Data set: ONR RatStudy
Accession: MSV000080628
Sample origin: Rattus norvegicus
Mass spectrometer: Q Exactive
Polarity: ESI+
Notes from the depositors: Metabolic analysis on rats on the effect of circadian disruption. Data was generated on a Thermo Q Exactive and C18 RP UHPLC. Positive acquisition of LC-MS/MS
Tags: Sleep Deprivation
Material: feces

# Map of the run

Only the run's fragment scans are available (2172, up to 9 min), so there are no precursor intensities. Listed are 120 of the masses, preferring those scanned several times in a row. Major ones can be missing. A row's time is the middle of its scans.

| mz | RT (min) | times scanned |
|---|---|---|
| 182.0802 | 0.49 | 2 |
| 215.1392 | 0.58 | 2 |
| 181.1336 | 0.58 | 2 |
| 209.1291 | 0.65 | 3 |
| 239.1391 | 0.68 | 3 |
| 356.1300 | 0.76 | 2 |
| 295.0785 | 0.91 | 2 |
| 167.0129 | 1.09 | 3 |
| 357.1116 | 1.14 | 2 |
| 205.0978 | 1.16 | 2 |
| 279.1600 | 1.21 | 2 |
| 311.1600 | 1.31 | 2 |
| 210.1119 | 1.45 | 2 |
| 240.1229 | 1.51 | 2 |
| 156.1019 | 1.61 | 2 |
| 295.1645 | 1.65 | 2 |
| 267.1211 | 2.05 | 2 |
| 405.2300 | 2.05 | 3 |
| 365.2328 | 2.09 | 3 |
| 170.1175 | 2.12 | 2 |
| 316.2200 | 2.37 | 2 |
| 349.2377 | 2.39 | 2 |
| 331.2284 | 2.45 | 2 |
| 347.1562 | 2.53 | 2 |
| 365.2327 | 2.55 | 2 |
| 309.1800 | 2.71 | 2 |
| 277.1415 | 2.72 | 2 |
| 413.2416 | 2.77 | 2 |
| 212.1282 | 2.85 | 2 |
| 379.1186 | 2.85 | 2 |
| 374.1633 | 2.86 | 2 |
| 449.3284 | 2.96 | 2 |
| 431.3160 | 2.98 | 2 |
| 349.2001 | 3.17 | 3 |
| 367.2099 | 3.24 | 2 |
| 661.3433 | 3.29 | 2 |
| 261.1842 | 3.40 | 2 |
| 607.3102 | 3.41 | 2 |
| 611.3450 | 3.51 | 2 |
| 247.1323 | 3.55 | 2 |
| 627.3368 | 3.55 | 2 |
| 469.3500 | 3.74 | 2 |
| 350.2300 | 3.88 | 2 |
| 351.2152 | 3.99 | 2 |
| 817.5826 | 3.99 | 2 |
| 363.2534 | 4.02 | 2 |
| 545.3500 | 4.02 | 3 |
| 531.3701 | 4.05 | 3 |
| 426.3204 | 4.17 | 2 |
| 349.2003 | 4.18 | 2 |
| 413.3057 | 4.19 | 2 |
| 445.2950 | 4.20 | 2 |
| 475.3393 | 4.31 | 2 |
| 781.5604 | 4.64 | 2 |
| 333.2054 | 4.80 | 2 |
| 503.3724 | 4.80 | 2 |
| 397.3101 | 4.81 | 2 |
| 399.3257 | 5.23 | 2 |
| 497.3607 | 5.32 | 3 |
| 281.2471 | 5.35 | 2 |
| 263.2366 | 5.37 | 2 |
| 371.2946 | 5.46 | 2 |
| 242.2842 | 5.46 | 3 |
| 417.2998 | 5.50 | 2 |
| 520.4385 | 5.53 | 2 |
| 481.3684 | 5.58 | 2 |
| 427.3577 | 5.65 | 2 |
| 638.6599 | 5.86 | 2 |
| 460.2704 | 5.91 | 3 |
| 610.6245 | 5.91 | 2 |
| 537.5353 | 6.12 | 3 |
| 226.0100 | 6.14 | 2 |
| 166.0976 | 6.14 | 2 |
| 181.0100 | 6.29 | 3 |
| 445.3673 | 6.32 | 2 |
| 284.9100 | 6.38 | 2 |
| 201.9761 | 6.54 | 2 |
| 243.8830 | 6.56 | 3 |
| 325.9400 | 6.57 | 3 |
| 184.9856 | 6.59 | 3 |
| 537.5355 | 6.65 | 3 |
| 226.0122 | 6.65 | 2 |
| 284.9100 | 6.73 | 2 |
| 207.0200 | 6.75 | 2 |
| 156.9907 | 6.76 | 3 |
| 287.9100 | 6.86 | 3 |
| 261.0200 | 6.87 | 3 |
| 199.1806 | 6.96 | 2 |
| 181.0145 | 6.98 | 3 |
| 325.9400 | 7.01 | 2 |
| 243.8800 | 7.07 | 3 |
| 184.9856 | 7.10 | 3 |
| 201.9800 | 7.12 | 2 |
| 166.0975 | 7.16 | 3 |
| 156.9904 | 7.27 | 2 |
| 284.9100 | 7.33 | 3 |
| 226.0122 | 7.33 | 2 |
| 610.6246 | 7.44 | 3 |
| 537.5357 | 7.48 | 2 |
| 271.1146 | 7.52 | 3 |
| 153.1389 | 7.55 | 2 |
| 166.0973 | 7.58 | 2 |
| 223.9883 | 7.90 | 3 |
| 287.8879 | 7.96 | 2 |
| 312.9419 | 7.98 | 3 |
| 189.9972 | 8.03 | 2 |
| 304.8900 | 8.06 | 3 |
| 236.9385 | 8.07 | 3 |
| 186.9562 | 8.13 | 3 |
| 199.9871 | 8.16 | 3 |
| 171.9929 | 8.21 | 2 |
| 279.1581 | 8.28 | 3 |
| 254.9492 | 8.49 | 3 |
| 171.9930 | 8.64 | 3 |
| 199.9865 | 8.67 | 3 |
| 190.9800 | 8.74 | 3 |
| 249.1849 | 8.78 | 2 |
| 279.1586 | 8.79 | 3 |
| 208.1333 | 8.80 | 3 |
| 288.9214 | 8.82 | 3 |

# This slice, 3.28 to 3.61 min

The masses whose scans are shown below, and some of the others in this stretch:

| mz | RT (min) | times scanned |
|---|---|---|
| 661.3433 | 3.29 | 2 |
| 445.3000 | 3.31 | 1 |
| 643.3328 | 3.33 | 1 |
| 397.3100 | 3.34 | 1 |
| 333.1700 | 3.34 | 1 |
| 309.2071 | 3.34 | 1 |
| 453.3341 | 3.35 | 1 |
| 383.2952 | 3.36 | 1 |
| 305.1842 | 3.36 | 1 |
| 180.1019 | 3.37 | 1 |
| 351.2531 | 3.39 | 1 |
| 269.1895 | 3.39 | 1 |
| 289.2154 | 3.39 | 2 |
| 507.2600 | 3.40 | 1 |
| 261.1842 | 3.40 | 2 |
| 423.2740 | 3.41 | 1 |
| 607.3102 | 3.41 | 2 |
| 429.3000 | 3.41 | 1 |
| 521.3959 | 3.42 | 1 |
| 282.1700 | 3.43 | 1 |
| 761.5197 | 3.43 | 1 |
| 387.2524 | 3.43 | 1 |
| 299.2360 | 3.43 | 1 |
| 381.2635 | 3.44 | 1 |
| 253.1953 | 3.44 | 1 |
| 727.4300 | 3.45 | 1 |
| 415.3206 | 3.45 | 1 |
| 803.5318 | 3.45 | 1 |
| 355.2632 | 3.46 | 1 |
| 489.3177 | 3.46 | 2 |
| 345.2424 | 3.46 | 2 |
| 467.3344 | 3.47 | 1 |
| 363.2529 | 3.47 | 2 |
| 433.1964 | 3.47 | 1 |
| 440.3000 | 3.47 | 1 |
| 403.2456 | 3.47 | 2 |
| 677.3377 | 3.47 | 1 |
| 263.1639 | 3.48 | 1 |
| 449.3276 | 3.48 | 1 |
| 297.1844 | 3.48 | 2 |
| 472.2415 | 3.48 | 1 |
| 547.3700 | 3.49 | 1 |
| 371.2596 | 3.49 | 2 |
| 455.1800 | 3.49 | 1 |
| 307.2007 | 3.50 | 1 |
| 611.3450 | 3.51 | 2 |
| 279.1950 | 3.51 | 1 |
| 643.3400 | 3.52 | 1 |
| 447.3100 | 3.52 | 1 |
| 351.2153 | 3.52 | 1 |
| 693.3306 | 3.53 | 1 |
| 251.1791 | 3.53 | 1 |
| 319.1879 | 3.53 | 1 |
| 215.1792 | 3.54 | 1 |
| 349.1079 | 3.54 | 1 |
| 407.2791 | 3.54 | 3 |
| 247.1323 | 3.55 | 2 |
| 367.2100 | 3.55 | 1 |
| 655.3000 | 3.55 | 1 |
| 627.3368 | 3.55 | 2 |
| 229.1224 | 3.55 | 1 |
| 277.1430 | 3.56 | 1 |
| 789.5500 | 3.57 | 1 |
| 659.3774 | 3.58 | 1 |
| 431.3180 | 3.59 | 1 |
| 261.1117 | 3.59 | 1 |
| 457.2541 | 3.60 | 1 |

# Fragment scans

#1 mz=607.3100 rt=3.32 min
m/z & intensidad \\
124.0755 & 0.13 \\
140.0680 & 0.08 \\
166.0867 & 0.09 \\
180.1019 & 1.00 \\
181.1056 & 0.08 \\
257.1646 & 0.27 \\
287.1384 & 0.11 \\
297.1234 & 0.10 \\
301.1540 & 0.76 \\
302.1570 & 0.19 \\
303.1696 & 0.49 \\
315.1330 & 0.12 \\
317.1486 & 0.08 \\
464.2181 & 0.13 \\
Likely formula C33H42N4O7 ([M+H]+, ion C33H43N4O7+). Estimated probability 0.89. Likely class: Tetrapyrroles and derivatives.
Fragment ions: 124.0755 C7H10NO+; 166.0867 C9H12NO2+; 180.1019 C10H14NO2+; 257.1646 C16H21N2O+; 287.1384 C16H19N2O3+; 297.1234 C17H17N2O3+; 301.1540 C17H21N2O3+; 303.1696 C17H23N2O3+; 315.1330 C17H19N2O4+; 317.1486 C17H21N2O4+; 464.2181 C26H30N3O5+ (loss of C7H13NO2)

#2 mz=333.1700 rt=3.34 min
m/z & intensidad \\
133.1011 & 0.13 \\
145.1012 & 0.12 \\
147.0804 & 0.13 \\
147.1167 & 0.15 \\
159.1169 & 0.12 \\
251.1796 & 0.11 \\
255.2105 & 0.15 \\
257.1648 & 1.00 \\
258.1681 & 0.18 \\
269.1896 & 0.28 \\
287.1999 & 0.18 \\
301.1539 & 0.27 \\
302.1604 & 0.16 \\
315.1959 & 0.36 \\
Probably not a sample metabolite as such: calcium adduct ion, CaC16H30O3Na+. Estimated probability 0.53.

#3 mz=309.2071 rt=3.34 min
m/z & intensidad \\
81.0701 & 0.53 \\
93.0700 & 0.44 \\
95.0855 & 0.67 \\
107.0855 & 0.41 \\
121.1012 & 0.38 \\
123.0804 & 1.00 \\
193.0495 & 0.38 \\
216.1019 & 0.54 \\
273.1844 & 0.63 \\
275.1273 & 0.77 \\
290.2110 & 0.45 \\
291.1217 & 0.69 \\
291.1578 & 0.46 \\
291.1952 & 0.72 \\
The ion is C18H29O4+. A better scan would help confirm this. Estimated probability 0.93.
Fragment ions: 81.0701 C6H9+; 93.0700 C7H9+; 95.0855 C7H11+; 107.0855 C8H11+; 123.0804 C8H11O+ (loss of C10H18O3); 273.1844 C18H25O2+ (loss of 2 H2O); 291.1952 C18H27O3+ (loss of H2O)

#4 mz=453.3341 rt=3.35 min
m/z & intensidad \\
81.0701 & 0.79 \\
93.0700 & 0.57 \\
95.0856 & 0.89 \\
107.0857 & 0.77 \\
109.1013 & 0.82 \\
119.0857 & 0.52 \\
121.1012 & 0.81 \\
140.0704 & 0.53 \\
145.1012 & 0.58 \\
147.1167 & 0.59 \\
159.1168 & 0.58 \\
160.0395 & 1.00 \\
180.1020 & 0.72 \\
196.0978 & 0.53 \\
Best ion formula, uncertain: C30H45O3+. Estimated probability 0.83.
Fragment ions: 81.0701 C6H9+; 93.0700 C7H9+; 95.0856 C7H11+; 107.0857 C8H11+; 109.1013 C8H13+; 119.0857 C9H11+; 145.1012 C11H13+; 147.1167 C11H15+; 159.1168 C12H15+

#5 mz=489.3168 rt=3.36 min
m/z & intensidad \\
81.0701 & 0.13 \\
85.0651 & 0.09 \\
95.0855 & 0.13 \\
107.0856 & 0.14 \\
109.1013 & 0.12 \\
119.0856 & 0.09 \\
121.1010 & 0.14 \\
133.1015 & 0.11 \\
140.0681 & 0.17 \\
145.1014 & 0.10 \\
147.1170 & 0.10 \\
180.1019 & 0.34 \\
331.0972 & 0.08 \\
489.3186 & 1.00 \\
Best ion formula, uncertain: C27H46NaO6+. A better scan would help confirm this. Estimated probability 0.72.
Fragment ions: 81.0701 C6H9+; 85.0651 C5H9O+; 95.0855 C7H11+; 107.0856 C8H11+; 109.1013 C8H13+; 119.0856 C9H11+; 133.1015 C10H13+; 145.1014 C11H13+; 147.1170 C11H15+; 489.3186 C27H46NaO6+ (precursor)

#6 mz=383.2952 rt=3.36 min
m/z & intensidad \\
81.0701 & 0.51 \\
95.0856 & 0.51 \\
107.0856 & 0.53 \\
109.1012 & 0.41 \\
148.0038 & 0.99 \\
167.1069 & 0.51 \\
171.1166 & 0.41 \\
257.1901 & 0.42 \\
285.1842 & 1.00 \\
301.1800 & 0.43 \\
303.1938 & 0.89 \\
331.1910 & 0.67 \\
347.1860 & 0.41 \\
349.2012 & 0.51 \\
Best ion formula, uncertain: C26H39O2+. Estimated probability 0.68.
Ranked candidates: Quingestrone, CC(=O)C1CCC2C3CC=C4C=C(OC5CCCC5)CCC4(C)C3CCC12C as [M+H]+, p=0.21; Maxacalcitol, C=C1C(=CC=C2CCCC3(C)C2CCC3C(C)OCCC(C)(C)O)CC(O)CC1O as [M+H-2H2O]+, p=0.06; not listed, p=0.73
Fragment ions: 81.0701 C6H9+; 95.0856 C7H11+; 107.0856 C8H11+; 109.1012 C8H13+; 167.1069 C10H15O2+; 171.1166 C13H15+; 257.1901 C18H25O+ (loss of C8H14O); 285.1842 C19H25O2+ (loss of C7H14)

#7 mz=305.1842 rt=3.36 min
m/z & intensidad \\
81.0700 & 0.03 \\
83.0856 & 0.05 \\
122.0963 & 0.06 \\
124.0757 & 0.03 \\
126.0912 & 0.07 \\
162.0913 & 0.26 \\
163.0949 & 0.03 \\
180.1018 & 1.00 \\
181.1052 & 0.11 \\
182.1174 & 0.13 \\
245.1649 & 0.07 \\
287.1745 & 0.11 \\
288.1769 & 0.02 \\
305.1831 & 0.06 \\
Neutral losses: H2O to 287.1745. Ranked ion formulas (unconfirmed): C17H25N2O3+, score 0.85. Top candidate: [M+H]+ of C17H24N2O3. Assuming C17H25N2O3+: fragments: 287.1745 C17H23N2O2+, 245.1649 C15H21N2O+, 182.1174 C10H16NO2+, 180.1018 C10H14NO2+, 162.0913 C10H12NO+, 126.0912 C7H12NO+, 122.0963 C8H12N+, 83.0856 C6H11+.

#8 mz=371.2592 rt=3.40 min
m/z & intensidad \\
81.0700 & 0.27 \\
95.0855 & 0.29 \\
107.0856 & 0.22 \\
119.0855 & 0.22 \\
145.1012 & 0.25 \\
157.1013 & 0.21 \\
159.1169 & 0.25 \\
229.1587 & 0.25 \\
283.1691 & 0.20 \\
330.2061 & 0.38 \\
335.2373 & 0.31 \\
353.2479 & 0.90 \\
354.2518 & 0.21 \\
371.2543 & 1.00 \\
Neutral losses: H2O to 353.2479, 2 H2O to 335.2373. Fragments with one fitting formula: 159.1169 C12H15+, 157.1013 C12H13+, 145.1012 C11H13+, 119.0855 C9H11+, 107.0856 C8H11+, 95.0855 C7H11+, 81.0700 C6H9+.

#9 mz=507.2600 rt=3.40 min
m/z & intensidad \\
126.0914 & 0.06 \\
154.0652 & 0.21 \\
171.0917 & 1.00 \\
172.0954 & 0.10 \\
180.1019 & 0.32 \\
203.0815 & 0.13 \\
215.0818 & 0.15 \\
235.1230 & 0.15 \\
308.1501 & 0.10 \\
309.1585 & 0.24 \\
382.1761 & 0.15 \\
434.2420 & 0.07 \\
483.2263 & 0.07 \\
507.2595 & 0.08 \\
Best ion formula, uncertain: C28H35N4O5+. Estimated probability 0.54.
Fragment ions: 126.0914 C7H12NO+; 154.0652 C11H8N+; 171.0917 C11H11N2+; 180.1019 C10H14NO2+; 203.0815 C11H11N2O2+; 215.0818 C12H11N2O2+; 235.1230 C16H15N2+; 308.1501 C16H22NO5+ (loss of C12H13N3); 309.1585 C19H21N2O2+ (loss of C9H14N2O3); 382.1761 C21H24N3O4+ (loss of C7H11NO); 434.2420 C26H32N3O3+ (loss of C2H3NO2); 507.2595 C28H35N4O5+ (precursor)

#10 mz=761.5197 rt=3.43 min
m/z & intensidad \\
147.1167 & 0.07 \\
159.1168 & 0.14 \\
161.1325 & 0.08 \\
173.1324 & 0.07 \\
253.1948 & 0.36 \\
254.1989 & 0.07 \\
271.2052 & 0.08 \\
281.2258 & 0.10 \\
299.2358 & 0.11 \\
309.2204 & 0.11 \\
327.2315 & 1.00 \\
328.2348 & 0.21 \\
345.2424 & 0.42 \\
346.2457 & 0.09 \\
Best ion formula, uncertain: C44H73O10+. Estimated probability 0.75.
Fragment ions: 147.1167 C11H15+; 159.1168 C12H15+; 161.1325 C12H17+; 173.1324 C13H17+; 253.1948 C19H25+; 271.2052 C19H27O+; 281.2258 C21H29+; 299.2358 C21H31O+; 309.2204 C22H29O+; 327.2315 C22H31O2+; 345.2424 C22H33O3+

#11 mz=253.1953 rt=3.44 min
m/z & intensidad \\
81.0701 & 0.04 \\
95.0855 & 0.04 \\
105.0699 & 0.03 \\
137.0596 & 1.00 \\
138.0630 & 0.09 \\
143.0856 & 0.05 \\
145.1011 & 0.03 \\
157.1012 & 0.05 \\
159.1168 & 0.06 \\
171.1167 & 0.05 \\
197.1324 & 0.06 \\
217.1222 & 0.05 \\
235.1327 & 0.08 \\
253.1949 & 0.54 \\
Best ion formula, uncertain: C19H25+. Much of the strong signal is not assigned to this ion.

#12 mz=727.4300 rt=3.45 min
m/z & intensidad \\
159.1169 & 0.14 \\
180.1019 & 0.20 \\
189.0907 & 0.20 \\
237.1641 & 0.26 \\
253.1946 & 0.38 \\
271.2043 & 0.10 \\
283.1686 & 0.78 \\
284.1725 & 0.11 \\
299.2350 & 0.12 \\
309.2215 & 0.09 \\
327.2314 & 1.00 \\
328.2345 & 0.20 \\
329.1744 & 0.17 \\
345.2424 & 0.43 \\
Fragments with one fitting formula: 159.1169 C12H15+.

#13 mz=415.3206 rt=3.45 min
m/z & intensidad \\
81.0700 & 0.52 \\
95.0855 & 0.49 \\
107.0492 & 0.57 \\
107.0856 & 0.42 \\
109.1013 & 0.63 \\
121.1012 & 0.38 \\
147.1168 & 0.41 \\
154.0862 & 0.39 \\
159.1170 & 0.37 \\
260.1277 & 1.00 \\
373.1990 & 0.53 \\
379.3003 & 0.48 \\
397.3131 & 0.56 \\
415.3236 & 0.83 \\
The ion is C27H43O3+. Estimated probability 0.96.
Fragment ions: 81.0700 C6H9+; 95.0855 C7H11+; 107.0492 C7H7O+; 107.0856 C8H11+; 109.1013 C8H13+; 147.1168 C11H15+; 159.1170 C12H15+; 379.3003 C27H39O+ (loss of 2 H2O); 397.3131 C27H41O2+ (loss of H2O); 415.3236 C27H43O3+ (precursor)

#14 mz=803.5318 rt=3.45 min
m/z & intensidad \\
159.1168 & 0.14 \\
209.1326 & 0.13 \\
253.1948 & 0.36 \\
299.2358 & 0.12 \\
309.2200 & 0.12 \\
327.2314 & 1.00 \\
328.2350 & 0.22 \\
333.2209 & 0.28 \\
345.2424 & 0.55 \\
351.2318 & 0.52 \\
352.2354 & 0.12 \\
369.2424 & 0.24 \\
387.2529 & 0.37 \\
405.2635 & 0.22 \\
Fragments with one fitting formula: 159.1168 C12H15+.

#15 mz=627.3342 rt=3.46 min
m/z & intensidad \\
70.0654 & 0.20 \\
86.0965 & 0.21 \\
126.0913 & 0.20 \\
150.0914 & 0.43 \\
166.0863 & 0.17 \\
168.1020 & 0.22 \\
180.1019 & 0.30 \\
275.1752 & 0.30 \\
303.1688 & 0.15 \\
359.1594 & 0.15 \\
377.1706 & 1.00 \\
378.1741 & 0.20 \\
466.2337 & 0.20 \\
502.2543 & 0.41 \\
Likely formula C33H46N4O8 ([M+H]+, ion C33H47N4O8+). A better scan would help confirm this. Estimated probability 0.90.
Fragment ions: 70.0654 C4H8N+; 86.0965 C5H12N+; 126.0913 C7H12NO+; 150.0914 C9H12NO+; 166.0863 C9H12NO2+; 168.1020 C9H14NO2+; 180.1019 C10H14NO2+; 275.1752 C16H23N2O2+; 303.1688 C17H23N2O3+; 359.1594 C19H23N2O5+; 377.1706 C19H25N2O6+; 466.2337 C26H32N3O5+ (loss of C7H15NO3); 502.2543 C26H36N3O7+ (loss of C7H11NO)

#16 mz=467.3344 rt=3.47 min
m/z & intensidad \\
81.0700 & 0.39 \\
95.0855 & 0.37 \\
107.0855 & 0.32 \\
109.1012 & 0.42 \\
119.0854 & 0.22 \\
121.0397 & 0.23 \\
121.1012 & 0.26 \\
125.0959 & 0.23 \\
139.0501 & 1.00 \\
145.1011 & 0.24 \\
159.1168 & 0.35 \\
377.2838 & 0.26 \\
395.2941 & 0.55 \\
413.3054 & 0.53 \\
Best ion formula, uncertain: C27H47O6+. Estimated probability 0.50.
Fragment ions: 81.0700 C6H9+; 95.0855 C7H11+; 107.0855 C8H11+; 109.1012 C8H13+; 119.0854 C9H11+; 125.0959 C8H13O+; 145.1011 C11H13+; 159.1168 C12H15+; 377.2838 C27H37O+; 395.2941 C27H39O2+; 413.3054 C27H41O3+ (loss of 3 H2O)

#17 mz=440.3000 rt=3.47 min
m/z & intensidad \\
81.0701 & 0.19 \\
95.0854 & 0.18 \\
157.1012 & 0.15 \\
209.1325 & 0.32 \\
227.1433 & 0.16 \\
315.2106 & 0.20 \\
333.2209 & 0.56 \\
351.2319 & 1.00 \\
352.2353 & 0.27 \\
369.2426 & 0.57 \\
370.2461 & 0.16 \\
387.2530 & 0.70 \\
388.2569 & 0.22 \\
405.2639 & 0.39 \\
Likely formula C24H38O6 ([M+NH4]+, ion C24H42NO6+). Estimated probability 0.88.
Ranked candidates for C24H38O6 [M+NH4]+: CC(CCC(=O)O)C1CCC2C3C(=O)C(O)C4CC(O)CCC4(C)C3CC(O)C12C, p=0.15; CC(CCC(=O)O)C1CCC2C3C(O)CC4CC(O)CCC4(C)C3C(=O)C(O)C12C, p=0.11; CC(CCC(=O)O)C1CCC2C3C(O)CC4CC(=O)C(O)CC4(C)C3CC(O)C12C, p=0.05; not listed, p=0.69
Fragment ions: 81.0701 C6H9+; 95.0854 C7H11+; 157.1012 C12H13+; 209.1325 C16H17+; 227.1433 C16H19O+; 351.2319 C24H31O2+; 369.2426 C24H33O3+; 387.2530 C24H35O4+ (loss of 2 H2O + NH3); 405.2639 C24H37O5+ (loss of H2O + NH3)

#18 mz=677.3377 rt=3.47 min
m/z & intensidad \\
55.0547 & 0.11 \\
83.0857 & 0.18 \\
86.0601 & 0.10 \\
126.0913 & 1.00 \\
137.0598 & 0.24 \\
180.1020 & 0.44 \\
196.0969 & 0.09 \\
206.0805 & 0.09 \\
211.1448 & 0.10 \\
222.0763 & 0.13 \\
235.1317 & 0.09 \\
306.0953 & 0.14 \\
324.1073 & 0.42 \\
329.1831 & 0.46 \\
Fragments with one fitting formula: 86.0601 C4H8NO+, 83.0857 C6H11+, 55.0547 C4H7+.

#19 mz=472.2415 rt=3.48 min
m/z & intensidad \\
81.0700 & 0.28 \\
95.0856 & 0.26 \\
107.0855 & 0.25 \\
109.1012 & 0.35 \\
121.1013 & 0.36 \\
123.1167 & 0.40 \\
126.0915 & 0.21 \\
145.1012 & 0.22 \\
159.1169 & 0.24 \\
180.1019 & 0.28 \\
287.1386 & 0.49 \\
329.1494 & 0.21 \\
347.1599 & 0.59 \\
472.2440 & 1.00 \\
Best ion formula, uncertain: C25H34N3O6+. Estimated probability 0.68.
Fragment ions: 81.0700 C6H9+; 95.0856 C7H11+; 107.0855 C8H11+; 109.1012 C8H13+; 123.1167 C9H15+; 126.0915 C7H12NO+; 145.1012 C11H13+; 159.1169 C12H15+; 180.1019 C10H14NO2+; 287.1386 C16H19N2O3+ (loss of C9H15NO3); 329.1494 C18H21N2O4+ (loss of C7H13NO2); 347.1599 C18H23N2O5+ (loss of C7H11NO); 472.2440 C25H34N3O6+ (precursor)

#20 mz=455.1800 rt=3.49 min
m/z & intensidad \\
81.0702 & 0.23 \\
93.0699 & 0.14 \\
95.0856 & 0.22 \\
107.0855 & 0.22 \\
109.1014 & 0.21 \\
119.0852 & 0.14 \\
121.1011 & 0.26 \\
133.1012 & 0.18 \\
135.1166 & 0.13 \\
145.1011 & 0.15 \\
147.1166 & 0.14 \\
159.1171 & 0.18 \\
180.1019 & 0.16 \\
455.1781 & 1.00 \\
Best ion formula, uncertain: C22H28N2NaO7+. Another ion of the same compound would help confirm this. Estimated probability 0.87.
Fragment ions: 81.0702 C6H9+; 93.0699 C7H9+; 95.0856 C7H11+; 107.0855 C8H11+; 109.1014 C8H13+; 119.0852 C9H11+; 133.1012 C10H13+; 135.1166 C10H15+; 145.1011 C11H13+; 147.1166 C11H15+; 159.1171 C12H15+; 180.1019 C10H14NO2+; 455.1781 C22H28N2NaO7+ (precursor)

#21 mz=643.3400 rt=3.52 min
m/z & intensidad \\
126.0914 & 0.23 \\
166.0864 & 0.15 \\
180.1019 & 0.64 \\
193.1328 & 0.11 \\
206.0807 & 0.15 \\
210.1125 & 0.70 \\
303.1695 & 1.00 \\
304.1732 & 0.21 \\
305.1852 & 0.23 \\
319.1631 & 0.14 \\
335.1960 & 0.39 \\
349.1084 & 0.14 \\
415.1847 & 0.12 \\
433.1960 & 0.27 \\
No annotation.

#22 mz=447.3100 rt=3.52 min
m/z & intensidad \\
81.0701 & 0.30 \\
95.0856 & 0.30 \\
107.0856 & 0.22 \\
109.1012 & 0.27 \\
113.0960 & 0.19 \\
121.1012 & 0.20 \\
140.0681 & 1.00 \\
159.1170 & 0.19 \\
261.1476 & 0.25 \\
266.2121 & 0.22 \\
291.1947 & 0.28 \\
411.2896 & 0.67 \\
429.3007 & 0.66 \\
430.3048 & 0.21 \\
The ion is C27H43O5+. Estimated probability 1.00.
Fragment ions: 81.0701 C6H9+; 95.0856 C7H11+; 107.0856 C8H11+; 109.1012 C8H13+; 113.0960 C7H13O+; 159.1170 C12H15+; 261.1476 C16H21O3+ (loss of C11H22O2); 291.1947 C18H27O3+ (loss of C9H16O2); 411.2896 C27H39O3+ (loss of 2 H2O); 429.3007 C27H41O4+ (loss of H2O)

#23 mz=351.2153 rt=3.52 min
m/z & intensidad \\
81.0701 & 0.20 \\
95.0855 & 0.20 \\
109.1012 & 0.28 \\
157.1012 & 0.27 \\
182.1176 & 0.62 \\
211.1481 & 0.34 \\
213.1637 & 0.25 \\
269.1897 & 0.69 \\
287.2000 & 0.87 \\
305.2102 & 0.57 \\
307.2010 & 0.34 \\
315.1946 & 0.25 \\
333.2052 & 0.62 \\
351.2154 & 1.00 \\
Likely formula C20H30O5 ([M+H]+, ion C20H31O5+). Estimated probability 0.84.
Fragment ions: 81.0701 C6H9+; 95.0855 C7H11+; 109.1012 C8H13+; 157.1012 C12H13+ (loss of C8H18O5); 213.1637 C16H21+ (loss of C4H10O5); 269.1897 C19H25O+; 287.2000 C19H27O2+ (loss of CH2O2 + H2O); 305.2102 C19H29O3+ (loss of CH2O2); 315.1946 C20H27O3+ (loss of 2 H2O); 333.2052 C20H29O4+ (loss of H2O); 351.2154 C20H31O5+ (precursor)

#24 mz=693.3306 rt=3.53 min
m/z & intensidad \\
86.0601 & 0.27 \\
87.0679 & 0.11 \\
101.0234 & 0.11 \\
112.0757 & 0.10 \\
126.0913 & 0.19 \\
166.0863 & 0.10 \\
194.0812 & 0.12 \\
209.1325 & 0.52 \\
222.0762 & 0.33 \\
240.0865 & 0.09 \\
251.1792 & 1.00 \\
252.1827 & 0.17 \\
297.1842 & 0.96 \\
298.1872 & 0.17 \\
Fragments with one fitting formula: 101.0234 C4H5O3+, 86.0601 C4H8NO+.

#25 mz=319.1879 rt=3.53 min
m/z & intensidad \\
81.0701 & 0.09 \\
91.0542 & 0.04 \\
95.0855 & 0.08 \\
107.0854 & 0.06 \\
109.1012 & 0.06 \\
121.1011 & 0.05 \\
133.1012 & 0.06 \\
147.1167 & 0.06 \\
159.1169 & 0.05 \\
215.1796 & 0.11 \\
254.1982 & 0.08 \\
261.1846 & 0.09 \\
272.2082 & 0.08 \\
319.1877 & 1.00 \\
Likely formula C17H28O4 ([M+Na]+, ion C17H28NaO4+). Estimated probability 0.73.
Fragment ions: 81.0701 C6H9+; 91.0542 C7H7+; 95.0855 C7H11+; 107.0854 C8H11+; 109.1012 C8H13+; 133.1012 C10H13+ (loss of C7H15NaO4); 147.1167 C11H15+ (loss of C6H13NaO4); 159.1169 C12H15+; 215.1796 C16H23+; 261.1846 C17H25O2+; 319.1877 C17H28NaO4+ (precursor)

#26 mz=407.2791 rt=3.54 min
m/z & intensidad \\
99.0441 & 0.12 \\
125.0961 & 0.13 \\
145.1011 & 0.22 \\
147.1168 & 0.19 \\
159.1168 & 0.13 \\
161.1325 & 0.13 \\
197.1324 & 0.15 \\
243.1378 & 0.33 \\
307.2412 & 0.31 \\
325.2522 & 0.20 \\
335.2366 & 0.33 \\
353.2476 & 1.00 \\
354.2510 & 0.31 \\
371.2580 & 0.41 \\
Neutral formula C24H38O5 ([M+H]+); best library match 3-alpha-7-beta-12-keto, SMILES C1C(O)CCC2(C)C1CC(O)C1C2CC(=O)C2(C)C(C(C)CCC(=O)O)CCC12.
Fragment ions: 145.1011 C11H13+; 147.1168 C11H15+; 159.1168 C12H15+; 161.1325 C12H17+; 197.1324 C15H17+; 307.2412 C23H31+; 325.2522 C23H33O+; 335.2366 C24H31O+; 353.2476 C24H33O2+ (loss of 3 H2O); 371.2580 C24H35O3+ (loss of 2 H2O)

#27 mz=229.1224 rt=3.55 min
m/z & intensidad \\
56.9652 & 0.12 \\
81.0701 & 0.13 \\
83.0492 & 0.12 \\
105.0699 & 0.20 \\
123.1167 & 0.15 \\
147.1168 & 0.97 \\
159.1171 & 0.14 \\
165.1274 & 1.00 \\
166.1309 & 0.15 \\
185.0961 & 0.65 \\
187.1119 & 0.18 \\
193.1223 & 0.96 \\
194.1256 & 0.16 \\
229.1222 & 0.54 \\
The ion is C15H17O2+.

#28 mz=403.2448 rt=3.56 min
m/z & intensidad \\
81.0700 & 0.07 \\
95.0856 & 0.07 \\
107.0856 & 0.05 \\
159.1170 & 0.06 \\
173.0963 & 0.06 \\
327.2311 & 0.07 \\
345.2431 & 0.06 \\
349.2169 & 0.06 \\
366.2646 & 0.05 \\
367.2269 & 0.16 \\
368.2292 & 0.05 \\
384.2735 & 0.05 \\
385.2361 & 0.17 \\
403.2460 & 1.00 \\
Likely formula C24H34O5 ([M+H]+, ion C24H35O5+). A better scan would help confirm this. Estimated probability 0.73.
Ranked candidates for C24H34O5 [M+H]+: CC(CCC(=O)O)C1CCC2C3CC(=O)C4CC(=O)CCC4(C)C3CC(=O)C12C, p=0.06; Lucidone A, CC(=O)C1CC(=O)C2(C)C3=C(C(=O)CC12C)C1(C)CCC(O)C(C)(C)C1CC3O, p=0.05; Dehydrocholic acid, CC(CCC(=O)O)C1CCC2C3C(=O)CC4CC(=O)CCC4(C)C3CC(=O)C12C, p=0.04; 3,12,15-Trioxo-5beta-cholan-24-oic Acid, CC(CCC(=O)O)C1CC(=O)C2C3CCC4CC(=O)CCC4(C)C3CC(=O)C12C, p=0.03; CC12CCC3C(CCC4CCC(=O)C(=O)C43C)C1CCC2C(C=O)CCC(=O)O, p=0.03; not listed, p=0.79
Fragment ions: 81.0700 C6H9+; 95.0856 C7H11+; 107.0856 C8H11+; 159.1170 C12H15+; 173.0963 C12H13O+; 327.2311 C22H31O2+ (loss of C2H4O3); 345.2431 C22H33O3+ (loss of C2H2O2); 349.2169 C24H29O2+ (loss of 3 H2O); 367.2269 C24H31O3+ (loss of 2 H2O); 385.2361 C24H33O4+ (loss of H2O); 403.2460 C24H35O5+ (precursor)

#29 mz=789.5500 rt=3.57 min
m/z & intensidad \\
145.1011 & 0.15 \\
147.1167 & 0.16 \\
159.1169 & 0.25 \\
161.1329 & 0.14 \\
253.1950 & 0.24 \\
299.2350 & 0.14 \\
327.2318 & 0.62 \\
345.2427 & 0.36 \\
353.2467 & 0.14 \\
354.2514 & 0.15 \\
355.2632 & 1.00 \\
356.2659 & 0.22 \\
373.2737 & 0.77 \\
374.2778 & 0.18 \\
Fragments with one fitting formula: 161.1329 C12H17+, 159.1169 C12H15+, 147.1167 C11H15+, 145.1011 C11H13+.

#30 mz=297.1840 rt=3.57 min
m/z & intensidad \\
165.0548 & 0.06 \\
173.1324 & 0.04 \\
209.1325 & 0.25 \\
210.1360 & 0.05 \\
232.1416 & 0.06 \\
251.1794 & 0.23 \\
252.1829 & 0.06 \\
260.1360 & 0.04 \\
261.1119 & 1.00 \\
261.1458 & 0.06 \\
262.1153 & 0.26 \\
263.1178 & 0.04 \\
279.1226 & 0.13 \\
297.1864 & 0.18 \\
Best ion formula, uncertain: C20H25O2+. Another ion of the same compound would help confirm this. Much of the strong signal is not assigned to this ion.

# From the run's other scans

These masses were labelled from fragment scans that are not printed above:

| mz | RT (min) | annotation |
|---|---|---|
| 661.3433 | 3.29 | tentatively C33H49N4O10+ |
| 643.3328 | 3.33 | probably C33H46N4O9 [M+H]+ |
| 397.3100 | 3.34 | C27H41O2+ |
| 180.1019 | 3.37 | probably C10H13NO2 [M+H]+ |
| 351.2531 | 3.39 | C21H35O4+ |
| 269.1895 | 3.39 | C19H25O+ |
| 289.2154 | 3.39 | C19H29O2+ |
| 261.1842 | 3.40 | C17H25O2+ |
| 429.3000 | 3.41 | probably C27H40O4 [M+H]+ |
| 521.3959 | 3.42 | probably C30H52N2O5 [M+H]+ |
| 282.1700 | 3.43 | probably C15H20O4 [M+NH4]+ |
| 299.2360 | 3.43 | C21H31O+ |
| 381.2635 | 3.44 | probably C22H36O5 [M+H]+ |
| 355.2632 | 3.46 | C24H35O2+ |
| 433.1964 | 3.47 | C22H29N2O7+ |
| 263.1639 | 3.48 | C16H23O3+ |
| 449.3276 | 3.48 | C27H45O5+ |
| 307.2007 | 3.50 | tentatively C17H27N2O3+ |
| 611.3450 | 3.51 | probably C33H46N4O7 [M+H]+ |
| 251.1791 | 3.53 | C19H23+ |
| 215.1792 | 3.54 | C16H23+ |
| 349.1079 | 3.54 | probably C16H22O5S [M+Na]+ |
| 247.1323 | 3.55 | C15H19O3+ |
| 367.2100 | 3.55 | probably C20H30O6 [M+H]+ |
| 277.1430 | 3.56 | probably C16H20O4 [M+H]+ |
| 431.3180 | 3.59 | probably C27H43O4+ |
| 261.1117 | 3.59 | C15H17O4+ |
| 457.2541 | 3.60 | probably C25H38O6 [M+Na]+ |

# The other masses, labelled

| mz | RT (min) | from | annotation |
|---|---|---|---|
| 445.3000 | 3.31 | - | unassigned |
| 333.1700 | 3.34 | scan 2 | probably a calcium adduct ion |
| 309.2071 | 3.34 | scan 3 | probably C18H29O4+ |
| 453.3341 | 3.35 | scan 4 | tentatively C30H45O3+ |
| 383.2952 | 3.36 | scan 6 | tentatively C26H39O2+ |
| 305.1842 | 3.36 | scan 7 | unassigned |
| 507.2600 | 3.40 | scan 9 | tentatively C28H35N4O5+ |
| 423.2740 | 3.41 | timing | probably [M+H]+ of the molecule that gives 440.3000 (C24H38O6) |
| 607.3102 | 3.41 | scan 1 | probably C33H42N4O7 [M+H]+ |
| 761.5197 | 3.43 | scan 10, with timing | probably [2M+H]+ of the molecule that gives 381.2635 (C22H36O5) |
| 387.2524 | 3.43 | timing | probably [M+H-2H2O]+ of the molecule that gives 440.3000 (C24H38O6) |
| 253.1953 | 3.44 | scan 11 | tentatively C19H25+ (the spectrum may be mixed) |
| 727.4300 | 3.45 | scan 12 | unassigned |
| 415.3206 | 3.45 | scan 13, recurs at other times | C27H43O3+ (perhaps background, or a peak's tail) |
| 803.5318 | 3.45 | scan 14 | unassigned |
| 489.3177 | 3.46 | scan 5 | tentatively C27H46NaO6+ |
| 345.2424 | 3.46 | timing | probably [M+H-2H2O]+ of the molecule that gives 381.2635 (C22H36O5) |
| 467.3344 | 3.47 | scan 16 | tentatively C27H47O6+ |
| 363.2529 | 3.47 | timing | probably [M+H-H2O]+ of the molecule that gives 381.2635 (C22H36O5) |
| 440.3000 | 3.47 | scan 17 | probably C24H38O6 [M+NH4]+ |
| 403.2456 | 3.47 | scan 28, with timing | probably C24H34O5 [M+H]+, though it may just be [M+Na]+ of the molecule that gives 381.2635 (C22H36O5) |
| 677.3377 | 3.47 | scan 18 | unassigned |
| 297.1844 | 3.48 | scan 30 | tentatively C20H25O2+ (the spectrum may be mixed) |
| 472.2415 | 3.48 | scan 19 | tentatively C25H34N3O6+ |
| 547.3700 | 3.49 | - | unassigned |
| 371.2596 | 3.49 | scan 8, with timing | probably [M+H-2H2O]+ of the molecule that gives 407.2791 (putatively 3-alpha-7-beta-12-keto) |
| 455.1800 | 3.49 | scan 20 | tentatively C22H28N2NaO7+ |
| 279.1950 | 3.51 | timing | probably [M+H-H2O]+ of the molecule that gives 319.1879 (C17H28O4) |
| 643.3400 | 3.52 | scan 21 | unassigned |
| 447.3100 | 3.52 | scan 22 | C27H43O5+ |
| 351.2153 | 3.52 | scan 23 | probably C20H30O5 [M+H]+ |
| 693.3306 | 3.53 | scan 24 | unassigned |
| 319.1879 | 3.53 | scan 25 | probably C17H28O4 [M+Na]+ |
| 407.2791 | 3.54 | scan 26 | putatively 3-alpha-7-beta-12-keto, C24H38O5 [M+H]+ |
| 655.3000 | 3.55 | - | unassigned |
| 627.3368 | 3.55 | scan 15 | probably C33H46N4O8 [M+H]+ |
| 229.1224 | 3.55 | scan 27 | probably C15H17O2+ |
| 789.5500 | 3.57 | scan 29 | unassigned |
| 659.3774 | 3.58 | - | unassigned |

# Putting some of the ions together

- At 3.44 min, 4 masses probably come from one molecule, C22H36O5: 381.2635 [M+H]+, 363.2529 [M+H-H2O]+, 345.2424 [M+H-2H2O]+ and 761.5197 [2M+H]+.
- At 3.47 min, 3 masses probably come from one molecule, C24H38O6: 440.3000 [M+NH4]+, 423.2740 [M+H]+ and 387.2524 [M+H-2H2O]+.
- At 3.53 min, 2 masses probably come from one molecule, C17H28O4: 319.1879 [M+Na]+ and 279.1950 [M+H-H2O]+.
- At 3.54 min, 2 masses probably come from one molecule, putatively 3-alpha-7-beta-12-keto (C24H38O5): 407.2791 [M+H]+ and 371.2596 [M+H-2H2O]+.